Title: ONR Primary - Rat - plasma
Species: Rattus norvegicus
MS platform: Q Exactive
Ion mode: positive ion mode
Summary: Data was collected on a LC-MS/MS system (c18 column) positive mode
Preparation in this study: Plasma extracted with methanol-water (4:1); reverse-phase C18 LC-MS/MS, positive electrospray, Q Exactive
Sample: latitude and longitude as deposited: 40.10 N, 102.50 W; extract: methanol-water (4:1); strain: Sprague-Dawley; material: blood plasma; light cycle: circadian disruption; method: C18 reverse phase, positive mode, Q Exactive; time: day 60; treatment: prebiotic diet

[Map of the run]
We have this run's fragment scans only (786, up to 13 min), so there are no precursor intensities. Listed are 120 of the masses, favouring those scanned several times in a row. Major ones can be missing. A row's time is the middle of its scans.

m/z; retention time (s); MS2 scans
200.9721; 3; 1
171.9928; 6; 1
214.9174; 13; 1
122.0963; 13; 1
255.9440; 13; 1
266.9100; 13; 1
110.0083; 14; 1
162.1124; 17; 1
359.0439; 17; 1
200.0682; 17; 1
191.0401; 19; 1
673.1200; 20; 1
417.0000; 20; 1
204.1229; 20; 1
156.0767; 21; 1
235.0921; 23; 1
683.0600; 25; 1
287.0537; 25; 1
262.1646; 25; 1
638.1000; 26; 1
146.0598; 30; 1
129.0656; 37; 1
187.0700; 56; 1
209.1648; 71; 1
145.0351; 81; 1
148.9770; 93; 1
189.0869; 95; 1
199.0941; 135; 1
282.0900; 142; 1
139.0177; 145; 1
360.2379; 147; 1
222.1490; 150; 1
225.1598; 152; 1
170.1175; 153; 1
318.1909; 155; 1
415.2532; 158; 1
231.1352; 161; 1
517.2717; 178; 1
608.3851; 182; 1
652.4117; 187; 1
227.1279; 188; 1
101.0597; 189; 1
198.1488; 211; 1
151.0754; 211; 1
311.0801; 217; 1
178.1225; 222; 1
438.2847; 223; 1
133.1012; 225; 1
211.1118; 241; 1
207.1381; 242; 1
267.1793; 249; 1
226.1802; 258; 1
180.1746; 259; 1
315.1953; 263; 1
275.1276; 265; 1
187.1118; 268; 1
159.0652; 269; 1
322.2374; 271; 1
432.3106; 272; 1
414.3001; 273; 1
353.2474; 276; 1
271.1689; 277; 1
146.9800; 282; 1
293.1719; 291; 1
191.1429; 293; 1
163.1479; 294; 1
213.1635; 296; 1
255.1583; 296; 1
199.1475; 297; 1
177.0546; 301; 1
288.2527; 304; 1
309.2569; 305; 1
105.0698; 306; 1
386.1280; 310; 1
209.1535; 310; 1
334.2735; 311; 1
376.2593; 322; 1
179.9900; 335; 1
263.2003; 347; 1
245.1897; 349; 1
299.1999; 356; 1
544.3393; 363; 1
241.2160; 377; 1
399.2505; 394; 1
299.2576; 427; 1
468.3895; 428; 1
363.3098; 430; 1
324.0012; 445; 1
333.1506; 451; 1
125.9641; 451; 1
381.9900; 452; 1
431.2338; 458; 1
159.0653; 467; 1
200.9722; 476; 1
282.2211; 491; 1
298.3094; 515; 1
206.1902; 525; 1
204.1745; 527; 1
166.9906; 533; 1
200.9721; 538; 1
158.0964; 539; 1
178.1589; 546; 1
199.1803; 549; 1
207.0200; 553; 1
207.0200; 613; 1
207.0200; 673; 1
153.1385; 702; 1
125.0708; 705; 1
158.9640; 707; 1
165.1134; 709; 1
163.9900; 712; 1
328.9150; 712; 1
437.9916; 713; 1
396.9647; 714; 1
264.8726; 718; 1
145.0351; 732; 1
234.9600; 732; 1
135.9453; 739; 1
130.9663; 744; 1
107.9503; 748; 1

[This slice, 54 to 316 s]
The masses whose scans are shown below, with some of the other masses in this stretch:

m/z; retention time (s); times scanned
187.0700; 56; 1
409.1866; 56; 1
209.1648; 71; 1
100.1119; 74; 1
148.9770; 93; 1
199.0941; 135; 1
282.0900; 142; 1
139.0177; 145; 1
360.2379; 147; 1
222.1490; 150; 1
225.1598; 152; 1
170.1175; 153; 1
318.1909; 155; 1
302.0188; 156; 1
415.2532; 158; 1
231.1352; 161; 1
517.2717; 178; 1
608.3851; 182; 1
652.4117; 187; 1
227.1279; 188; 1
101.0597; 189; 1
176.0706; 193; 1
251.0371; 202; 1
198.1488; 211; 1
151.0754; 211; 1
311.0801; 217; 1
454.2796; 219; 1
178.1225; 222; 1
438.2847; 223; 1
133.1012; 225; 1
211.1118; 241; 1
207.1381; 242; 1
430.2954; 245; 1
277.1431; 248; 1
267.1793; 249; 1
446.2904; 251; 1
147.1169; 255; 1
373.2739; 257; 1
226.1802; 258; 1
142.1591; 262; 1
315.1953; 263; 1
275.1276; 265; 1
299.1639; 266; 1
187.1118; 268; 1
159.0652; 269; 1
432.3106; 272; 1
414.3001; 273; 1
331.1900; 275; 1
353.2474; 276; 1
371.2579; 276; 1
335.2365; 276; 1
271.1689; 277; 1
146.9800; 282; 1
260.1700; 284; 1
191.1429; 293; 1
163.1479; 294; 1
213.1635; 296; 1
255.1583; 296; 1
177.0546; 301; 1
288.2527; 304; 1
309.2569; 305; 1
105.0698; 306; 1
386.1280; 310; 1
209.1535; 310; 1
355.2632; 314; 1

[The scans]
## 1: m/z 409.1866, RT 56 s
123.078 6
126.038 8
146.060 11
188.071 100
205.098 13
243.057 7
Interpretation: Ion formula C22H25N4O4+; adduct and structure open. (p = 0.99). Likely class: Indoles and derivatives.
Peak assignments: 205.098 C11H13N2O2+; 188.071 C11H10NO2+; 146.060 C9H8NO+

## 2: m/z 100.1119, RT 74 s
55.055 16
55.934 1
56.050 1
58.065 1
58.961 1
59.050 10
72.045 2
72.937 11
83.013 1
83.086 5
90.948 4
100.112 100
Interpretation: Ion formula C6H14N+; adduct and structure open.

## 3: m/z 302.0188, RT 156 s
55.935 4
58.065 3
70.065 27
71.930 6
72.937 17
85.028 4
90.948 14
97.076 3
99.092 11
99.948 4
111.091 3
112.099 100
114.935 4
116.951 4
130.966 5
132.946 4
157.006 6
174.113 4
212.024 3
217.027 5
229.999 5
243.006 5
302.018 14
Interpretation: By mass alone: 99.092 C5H11N2+, 70.065 C4H8N+. Often a marker: 70.065 (proline immonium); isomers are possible.

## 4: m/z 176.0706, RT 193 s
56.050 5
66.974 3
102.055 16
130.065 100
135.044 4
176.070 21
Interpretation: Ion C10H10NO2+, likely [M+H]+ of C10H9NO2; structure open. (p = 0.98).
Peak assignments: 176.070 precursor; 135.044 C8H7O2+ loss of C2H3N; 130.065 C9H8N+ loss of CH2O2; 56.050 C3H6N+
Candidates for C10H9NO2 [M+H]+, with the chance of each: Indole-3-acetic acid, O=C(O)Cc1c[nH]c2ccccc12 0.27; something else 0.73

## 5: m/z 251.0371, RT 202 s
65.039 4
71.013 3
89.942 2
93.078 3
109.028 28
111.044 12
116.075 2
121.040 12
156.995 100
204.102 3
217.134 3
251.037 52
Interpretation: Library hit: Bisphenol S; C12H10O4S; [M+H]+; O=S(=O)(c1ccc(O)cc1)c1ccc(O)cc1.
Peak assignments: 251.037 precursor; 156.995 C6H5O3S+ from *S(=O)(=O)c1ccc(O)cc1; 111.044 C6H7O2+; 109.028 C6H5O2+; 71.013 C3H3O2+; 65.039 C5H5+

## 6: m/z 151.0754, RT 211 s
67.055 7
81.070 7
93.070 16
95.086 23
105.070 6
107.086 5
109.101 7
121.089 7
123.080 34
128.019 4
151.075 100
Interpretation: Ion formula C9H11O2+; adduct and structure open. (p = 1.00).
Peak assignments: 151.075 precursor; 123.080 C8H11O+ loss of CO; 107.086 C8H11+ loss of CO2; 105.070 C8H9+ loss of CH2O2; 95.086 C7H11+ loss of C2O2; 93.070 C7H9+ loss of C2H2O2; 81.070 C6H9+ loss of C3H2O2; 67.055 C5H7+ loss of C4H4O2
Candidates for C9H10O2 [M+H]+, with the chance of each: 2-Ethyl-4-(2-furanyl)-2-propenal, CCC(C=O)=Cc1ccco1 0.12; 2-methyl-3-(3-methylfuran-2-yl)prop-2-enal, CC(C=O)=Cc1occc1C 0.06; something else 0.82

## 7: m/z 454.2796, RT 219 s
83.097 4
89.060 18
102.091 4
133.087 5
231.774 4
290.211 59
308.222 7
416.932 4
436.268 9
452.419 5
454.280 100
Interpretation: Ion formula C24H40NO7+; adduct and structure open. (p = 0.96).
Peak assignments: 454.280 precursor; 308.222 C18H30NO3+; 290.211 C18H28NO2+; 102.091 C5H12NO+

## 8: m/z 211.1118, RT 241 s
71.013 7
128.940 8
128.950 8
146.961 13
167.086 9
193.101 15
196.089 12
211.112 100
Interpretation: Ion formula C15H15O+; adduct and structure open. (p = 0.99).
Peak assignments: 211.112 precursor; 196.089 C14H12O+•; 193.101 C15H13+ loss of H2O; 167.086 C13H11+ loss of C2H4O

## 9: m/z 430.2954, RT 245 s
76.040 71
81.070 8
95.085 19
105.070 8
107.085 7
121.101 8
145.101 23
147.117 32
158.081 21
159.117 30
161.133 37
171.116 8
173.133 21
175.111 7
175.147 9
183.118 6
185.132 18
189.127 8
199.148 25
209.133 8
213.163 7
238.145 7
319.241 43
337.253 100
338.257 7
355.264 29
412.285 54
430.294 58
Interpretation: Ion formula C26H40NO4+; adduct and structure open. (p = 1.00).
Peak assignments: 430.294 precursor; 412.285 C26H38NO3+ loss of H2O; 355.264 C24H35O2+ loss of C2H5NO2; 337.253 C24H33O+ loss of C2H7NO3; 213.163 C16H21+; 209.133 C16H17+; 199.148 C15H19+; 189.127 C13H17O+; 185.132 C14H17+; 183.118 C14H15+; 175.147 C13H19+; 175.111 C12H15O+; 173.133 C13H17+; 171.116 C13H15+; 161.133 C12H17+; 159.117 C12H15+; 158.081 C7H12NO3+; 147.117 C11H15+; 145.101 C11H13+; 121.101 C9H13+; 107.085 C8H11+; 105.070 C8H9+; 95.085 C7H11+; 81.070 C6H9+; 76.040 C2H6NO2+

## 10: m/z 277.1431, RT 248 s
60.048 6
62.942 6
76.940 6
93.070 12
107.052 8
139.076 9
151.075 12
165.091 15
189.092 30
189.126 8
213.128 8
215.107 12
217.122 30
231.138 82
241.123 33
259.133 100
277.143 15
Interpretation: Ion C16H21O4+, likely [M+H]+ of C16H20O4; structure open. (p = 0.81).
Peak assignments: 277.143 precursor; 259.133 C16H19O3+ loss of H2O; 241.123 C16H17O2+ loss of 2 H2O; 231.138 C15H19O2+ loss of CH2O2; 217.122 C14H17O2+ loss of C2H4O2; 215.107 C14H15O2+ loss of C2H6O2; 213.128 C15H17O+ loss of CH2O2 + H2O; 189.126 C13H17O+ loss of C3H4O3; 189.092 C12H13O2+ loss of C4H8O2; 165.091 C10H13O2+; 151.075 C9H11O2+; 139.076 C8H11O2+; 93.070 C7H9+
Candidates, with the chance of each: CC1=C(C)C(=O)C(CCC2(C)CCC(=O)O2)=C(C)C1=O as [M+H]+ 0.21; CC(=CCC1=C(C)C(=O)C(C)=C(C)C1=O)CCC(=O)O as [M+H]+ 0.16; Tocopheronic acid, CC1=C(C)C(=O)C(CCC(C)(O)CCC(=O)O)=C(C)C1=O as [M+H-H2O]+ 0.07; something else 0.56

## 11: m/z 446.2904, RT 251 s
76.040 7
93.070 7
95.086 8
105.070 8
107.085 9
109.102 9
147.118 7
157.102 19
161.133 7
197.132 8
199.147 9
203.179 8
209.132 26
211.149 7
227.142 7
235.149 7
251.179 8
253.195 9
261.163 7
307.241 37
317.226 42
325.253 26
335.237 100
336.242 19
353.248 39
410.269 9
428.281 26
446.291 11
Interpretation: Ion formula C26H40NO5+; adduct and structure open. (p = 0.99).
Peak assignments: 446.291 precursor; 428.281 C26H38NO4+ loss of H2O; 410.269 C26H36NO3+ loss of 2 H2O; 353.248 C24H33O2+ loss of C2H7NO3; 335.237 C24H31O+; 325.253 C23H33O+; 317.226 C24H29+; 307.241 C23H31+; 253.195 C19H25+; 251.179 C19H23+; 235.149 C18H19+; 227.142 C16H19O+; 211.149 C16H19+; 209.132 C16H17+; 203.179 C15H23+; 199.147 C15H19+; 197.132 C15H17+; 161.133 C12H17+; 157.102 C12H13+; 147.118 C11H15+; 109.102 C8H13+; 107.085 C8H11+; 105.070 C8H9+; 95.086 C7H11+; 93.070 C7H9+; 76.040 C2H6NO2+

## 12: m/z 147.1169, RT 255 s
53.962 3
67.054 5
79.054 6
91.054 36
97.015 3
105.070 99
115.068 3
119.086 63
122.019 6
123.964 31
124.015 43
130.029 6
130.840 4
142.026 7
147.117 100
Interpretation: Ion formula C11H15+; adduct and structure open. (p = 1.00).
Peak assignments: 147.117 precursor; 119.086 C9H11+ loss of C2H4; 105.070 C8H9+ loss of C3H6; 91.054 C7H7+ loss of C4H8; 79.054 C6H7+ loss of C5H8; 67.054 C5H7+ loss of C6H8

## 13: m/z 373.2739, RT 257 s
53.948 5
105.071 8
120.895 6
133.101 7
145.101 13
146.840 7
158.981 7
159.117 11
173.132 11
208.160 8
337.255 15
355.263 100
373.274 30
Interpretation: Ion C24H37O3+, likely [M+H]+ of C24H36O3; structure open. (p = 0.90).
Peak assignments: 373.274 precursor; 355.263 C24H35O2+ loss of H2O; 173.132 C13H17+; 159.117 C12H15+; 145.101 C11H13+; 133.101 C10H13+; 105.071 C8H9+

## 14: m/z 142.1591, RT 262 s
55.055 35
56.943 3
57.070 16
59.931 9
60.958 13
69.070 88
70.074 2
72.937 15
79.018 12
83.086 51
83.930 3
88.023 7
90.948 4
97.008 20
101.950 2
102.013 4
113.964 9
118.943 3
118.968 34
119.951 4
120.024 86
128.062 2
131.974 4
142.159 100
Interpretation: Ion formula C9H20N+; adduct and structure open. (p = 0.97).
Peak assignments: 142.159 precursor; 83.086 C6H11+ loss of C3H9N; 69.070 C5H9+ loss of C4H11N; 57.070 C4H9+ loss of C5H11N; 55.055 C4H7+ loss of C5H13N

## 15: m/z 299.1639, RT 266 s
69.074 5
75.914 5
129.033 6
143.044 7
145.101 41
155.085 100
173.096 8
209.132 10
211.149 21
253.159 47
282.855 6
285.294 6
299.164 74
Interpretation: Ion formula C19H23O3+; adduct and structure open. (p = 1.00).
Peak assignments: 299.164 precursor; 253.159 C18H21O+ loss of CH2O2; 211.149 C16H19+ loss of C3H4O3; 209.132 C16H17+ loss of C3H6O3; 173.096 C12H13O+; 155.085 C12H11+; 145.101 C11H13+; 129.033 C9H5O+

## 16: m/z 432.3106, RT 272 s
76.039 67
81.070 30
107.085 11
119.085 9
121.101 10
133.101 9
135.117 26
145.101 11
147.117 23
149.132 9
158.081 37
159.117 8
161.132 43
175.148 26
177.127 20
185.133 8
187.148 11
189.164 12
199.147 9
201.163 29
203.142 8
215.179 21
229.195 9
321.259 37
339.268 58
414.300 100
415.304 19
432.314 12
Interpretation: Glycoursodeoxycholic acid, C26H43NO5, [M+H-H2O]+, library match (level 2). SMILES CC(CCC(=O)NCC(=O)O)C1CCC2C3C(O)CC4CC(O)CCC4(C)C3CCC12C.
Peak assignments: 432.314 precursor; 414.300 C26H40NO3+ loss of H2O; 339.268 C24H35O+ loss of C2H7NO3; 229.195 C17H25+; 215.179 C16H23+; 203.142 C14H19O+; 201.163 C15H21+; 189.164 C14H21+; 187.148 C14H19+; 185.133 C14H17+; 177.127 C12H17O+; 175.148 C13H19+; 161.132 C12H17+; 159.117 C12H15+; 158.081 C7H12NO3+ from *C(C)CCC(=O)NCC(=O)O; 149.132 C11H17+; 147.117 C11H15+; 145.101 C11H13+; 135.117 C10H15+; 133.101 C10H13+; 121.101 C9H13+; 119.085 C9H11+; 107.085 C8H11+; 81.070 C6H9+; 76.039 C2H6NO2+

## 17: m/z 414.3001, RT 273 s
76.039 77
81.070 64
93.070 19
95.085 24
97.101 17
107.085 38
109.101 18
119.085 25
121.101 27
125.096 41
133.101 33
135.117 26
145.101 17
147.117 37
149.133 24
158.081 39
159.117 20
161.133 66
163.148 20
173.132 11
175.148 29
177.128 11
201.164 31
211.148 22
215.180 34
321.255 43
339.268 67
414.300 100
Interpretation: Elutes with scan 16, and the two masses fit one molecule, C26H43NO5, as [M+H-H2O]+ there and [M+H-2H2O]+ here. So this ion is probably C26H40NO3+.
Peak assignments: 414.300 precursor; 339.268 C24H35O+ loss of C2H5NO2; 215.180 C16H23+; 211.148 C16H19+; 201.164 C15H21+; 177.128 C12H17O+; 175.148 C13H19+; 173.132 C13H17+; 163.148 C12H19+; 161.133 C12H17+; 159.117 C12H15+; 158.081 C7H12NO3+; 149.133 C11H17+; 147.117 C11H15+; 145.101 C11H13+; 135.117 C10H15+; 133.101 C10H13+; 125.096 C8H13O+; 121.101 C9H13+; 119.085 C9H11+; 109.101 C8H13+; 107.085 C8H11+; 97.101 C7H13+; 95.085 C7H11+; 93.070 C7H9+; 81.070 C6H9+; 76.039 C2H6NO2+

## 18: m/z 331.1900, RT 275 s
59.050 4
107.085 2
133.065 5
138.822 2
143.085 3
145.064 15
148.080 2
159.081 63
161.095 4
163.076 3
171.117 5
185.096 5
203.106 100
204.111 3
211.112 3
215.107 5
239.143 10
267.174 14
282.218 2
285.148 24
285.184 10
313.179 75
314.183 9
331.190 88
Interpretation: Ion formula C20H27O4+; adduct and structure open. (p = 1.00). Likely class: Prenol lipids.
Peak assignments: 331.190 precursor; 313.179 C20H25O3+ loss of H2O; 285.148 C18H21O3+ loss of C2H6O; 267.174 C19H23O+ loss of CH2O2 + H2O; 239.143 C17H19O+ loss of C3H8O3; 215.107 C14H15O2+; 203.106 C13H15O2+; 185.096 C13H13O+; 171.117 C13H15+; 161.095 C11H13O+; 159.081 C11H11O+; 145.064 C10H9O+; 133.065 C9H9O+

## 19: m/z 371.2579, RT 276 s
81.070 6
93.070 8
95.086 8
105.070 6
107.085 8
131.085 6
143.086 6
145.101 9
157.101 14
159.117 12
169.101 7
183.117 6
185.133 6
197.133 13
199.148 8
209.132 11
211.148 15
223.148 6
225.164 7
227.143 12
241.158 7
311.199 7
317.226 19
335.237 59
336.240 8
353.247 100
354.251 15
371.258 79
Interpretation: Ion formula C24H35O3+; adduct and structure open. (p = 1.00). Likely class: Steroids and steroid derivatives.
Peak assignments: 371.258 precursor; 353.247 C24H33O2+ loss of H2O; 335.237 C24H31O+ loss of 2 H2O; 317.226 C24H29+ loss of 3 H2O; 241.158 C17H21O+; 227.143 C16H19O+; 225.164 C17H21+; 223.148 C17H19+; 211.148 C16H19+; 209.132 C16H17+; 199.148 C15H19+; 197.133 C15H17+; 185.133 C14H17+; 183.117 C14H15+; 169.101 C13H13+; 159.117 C12H15+; 157.101 C12H13+; 145.101 C11H13+; 143.086 C11H11+; 131.085 C10H11+; 107.085 C8H11+; 105.070 C8H9+; 95.086 C7H11+; 93.070 C7H9+; 81.070 C6H9+

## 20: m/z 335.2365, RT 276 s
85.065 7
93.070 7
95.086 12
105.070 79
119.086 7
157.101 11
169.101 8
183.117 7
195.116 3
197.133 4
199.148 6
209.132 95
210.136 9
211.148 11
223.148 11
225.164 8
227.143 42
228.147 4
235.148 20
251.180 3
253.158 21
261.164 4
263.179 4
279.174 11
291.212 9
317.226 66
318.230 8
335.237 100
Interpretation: Tentative composition C24H31O+. May be an in-source fragment. (p = 0.85).
Peak assignments: 335.237 precursor; 317.226 C24H29+ loss of H2O; 279.174 C20H23O+ loss of C4H8; 261.164 C20H21+ loss of C4H10O; 253.158 C18H21O+ loss of C6H10; 235.148 C18H19+; 227.143 C16H19O+; 225.164 C17H21+; 223.148 C17H19+; 211.148 C16H19+; 209.132 C16H17+; 199.148 C15H19+; 197.133 C15H17+; 183.117 C14H15+; 169.101 C13H13+; 157.101 C12H13+; 119.086 C9H11+; 105.070 C8H9+; 95.086 C7H11+; 93.070 C7H9+; 85.065 C5H9O+

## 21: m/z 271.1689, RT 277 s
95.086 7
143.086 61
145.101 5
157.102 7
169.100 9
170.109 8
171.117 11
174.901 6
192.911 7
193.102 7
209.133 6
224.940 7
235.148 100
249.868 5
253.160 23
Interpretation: Ion formula C18H23O2+; adduct and structure open. (p = 0.99).
Peak assignments: 235.148 C18H19+ loss of 2 H2O; 209.133 C16H17+ loss of C2H6O2; 193.102 C15H13+; 171.117 C13H15+; 169.100 C13H13+; 157.102 C12H13+; 145.101 C11H13+; 143.086 C11H11+; 95.086 C7H11+

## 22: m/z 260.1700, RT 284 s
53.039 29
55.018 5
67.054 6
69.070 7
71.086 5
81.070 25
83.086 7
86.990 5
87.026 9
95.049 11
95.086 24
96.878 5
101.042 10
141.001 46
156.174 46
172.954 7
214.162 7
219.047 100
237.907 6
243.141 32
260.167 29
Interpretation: By mass alone: 69.070 C5H9+, 67.054 C5H7+, 55.018 C3H3O+.

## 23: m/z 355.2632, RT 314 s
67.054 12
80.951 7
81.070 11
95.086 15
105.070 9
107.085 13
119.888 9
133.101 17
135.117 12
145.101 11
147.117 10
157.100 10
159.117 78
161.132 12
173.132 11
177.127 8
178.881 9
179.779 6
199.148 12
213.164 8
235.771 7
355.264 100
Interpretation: Tentative composition C24H35O2+. (p = 0.84).
Peak assignments: 355.264 precursor; 213.164 C16H21+; 199.148 C15H19+; 177.127 C12H17O+; 173.132 C13H17+; 161.132 C12H17+; 159.117 C12H15+; 157.100 C12H13+; 147.117 C11H15+; 145.101 C11H13+; 135.117 C10H15+; 133.101 C10H13+; 107.085 C8H11+; 105.070 C8H9+; 95.086 C7H11+; 81.070 C6H9+; 67.054 C5H7+

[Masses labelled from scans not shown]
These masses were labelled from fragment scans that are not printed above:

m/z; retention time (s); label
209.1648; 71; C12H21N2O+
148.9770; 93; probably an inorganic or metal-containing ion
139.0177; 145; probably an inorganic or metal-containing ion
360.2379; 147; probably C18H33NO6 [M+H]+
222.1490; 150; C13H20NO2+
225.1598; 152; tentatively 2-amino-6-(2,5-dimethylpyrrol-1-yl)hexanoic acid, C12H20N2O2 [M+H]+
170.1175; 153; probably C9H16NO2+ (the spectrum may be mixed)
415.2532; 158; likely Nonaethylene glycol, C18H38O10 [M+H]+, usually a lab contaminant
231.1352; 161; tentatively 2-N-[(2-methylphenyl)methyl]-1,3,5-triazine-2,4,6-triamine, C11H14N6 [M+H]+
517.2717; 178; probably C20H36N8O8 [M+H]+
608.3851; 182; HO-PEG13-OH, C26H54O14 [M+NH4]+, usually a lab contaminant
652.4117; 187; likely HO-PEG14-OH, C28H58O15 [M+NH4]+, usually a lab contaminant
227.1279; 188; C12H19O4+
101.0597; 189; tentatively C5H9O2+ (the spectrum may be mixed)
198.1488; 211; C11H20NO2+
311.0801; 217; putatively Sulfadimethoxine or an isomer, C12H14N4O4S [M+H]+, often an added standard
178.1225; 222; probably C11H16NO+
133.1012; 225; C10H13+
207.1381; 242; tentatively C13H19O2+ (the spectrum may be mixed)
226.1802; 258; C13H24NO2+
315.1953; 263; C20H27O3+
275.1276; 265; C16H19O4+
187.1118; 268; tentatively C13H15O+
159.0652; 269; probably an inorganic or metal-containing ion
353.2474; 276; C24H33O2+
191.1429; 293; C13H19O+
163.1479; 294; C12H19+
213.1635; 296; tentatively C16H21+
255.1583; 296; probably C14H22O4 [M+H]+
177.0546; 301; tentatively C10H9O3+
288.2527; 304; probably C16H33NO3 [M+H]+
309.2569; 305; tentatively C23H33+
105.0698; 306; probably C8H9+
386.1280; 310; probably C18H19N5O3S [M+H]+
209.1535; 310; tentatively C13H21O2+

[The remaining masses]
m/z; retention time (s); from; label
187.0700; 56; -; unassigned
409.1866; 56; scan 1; C22H25N4O4+
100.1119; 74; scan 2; probably C6H14N+
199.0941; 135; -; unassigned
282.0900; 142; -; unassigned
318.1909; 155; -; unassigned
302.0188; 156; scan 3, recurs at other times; unassigned (perhaps background, or a peak's tail)
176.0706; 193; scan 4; probably C10H9NO2 [M+H]+
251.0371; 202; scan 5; putatively Bisphenol S, C12H10O4S [M+H]+, usually a lab contaminant
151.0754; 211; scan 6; C9H11O2+
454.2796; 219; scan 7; C24H40NO7+
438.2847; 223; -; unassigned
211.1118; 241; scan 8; C15H15O+
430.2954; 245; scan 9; C26H40NO4+
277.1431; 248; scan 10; probably C16H20O4 [M+H]+
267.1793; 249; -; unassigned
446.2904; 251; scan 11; C26H40NO5+
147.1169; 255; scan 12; C11H15+
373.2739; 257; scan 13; probably C24H36O3 [M+H]+
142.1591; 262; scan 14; C9H20N+
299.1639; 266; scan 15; C19H23O3+
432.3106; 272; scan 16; putatively Glycoursodeoxycholic acid, C26H43NO5 [M+H-H2O]+
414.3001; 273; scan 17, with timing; probably [M+H-2H2O]+ of the molecule that gives 432.3106 (putatively Glycoursodeoxycholic acid)
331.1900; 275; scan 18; C20H27O4+
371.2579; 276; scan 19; C24H35O3+
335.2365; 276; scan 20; tentatively C24H31O+
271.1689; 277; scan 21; C18H23O2+
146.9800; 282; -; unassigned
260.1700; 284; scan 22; unassigned
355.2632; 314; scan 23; tentatively C24H35O2+

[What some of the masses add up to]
- At 272 s, 2 masses probably come from one molecule, putatively Glycoursodeoxycholic acid (C26H43NO5): 432.3106 [M+H-H2O]+ and 414.3001 [M+H-2H2O]+.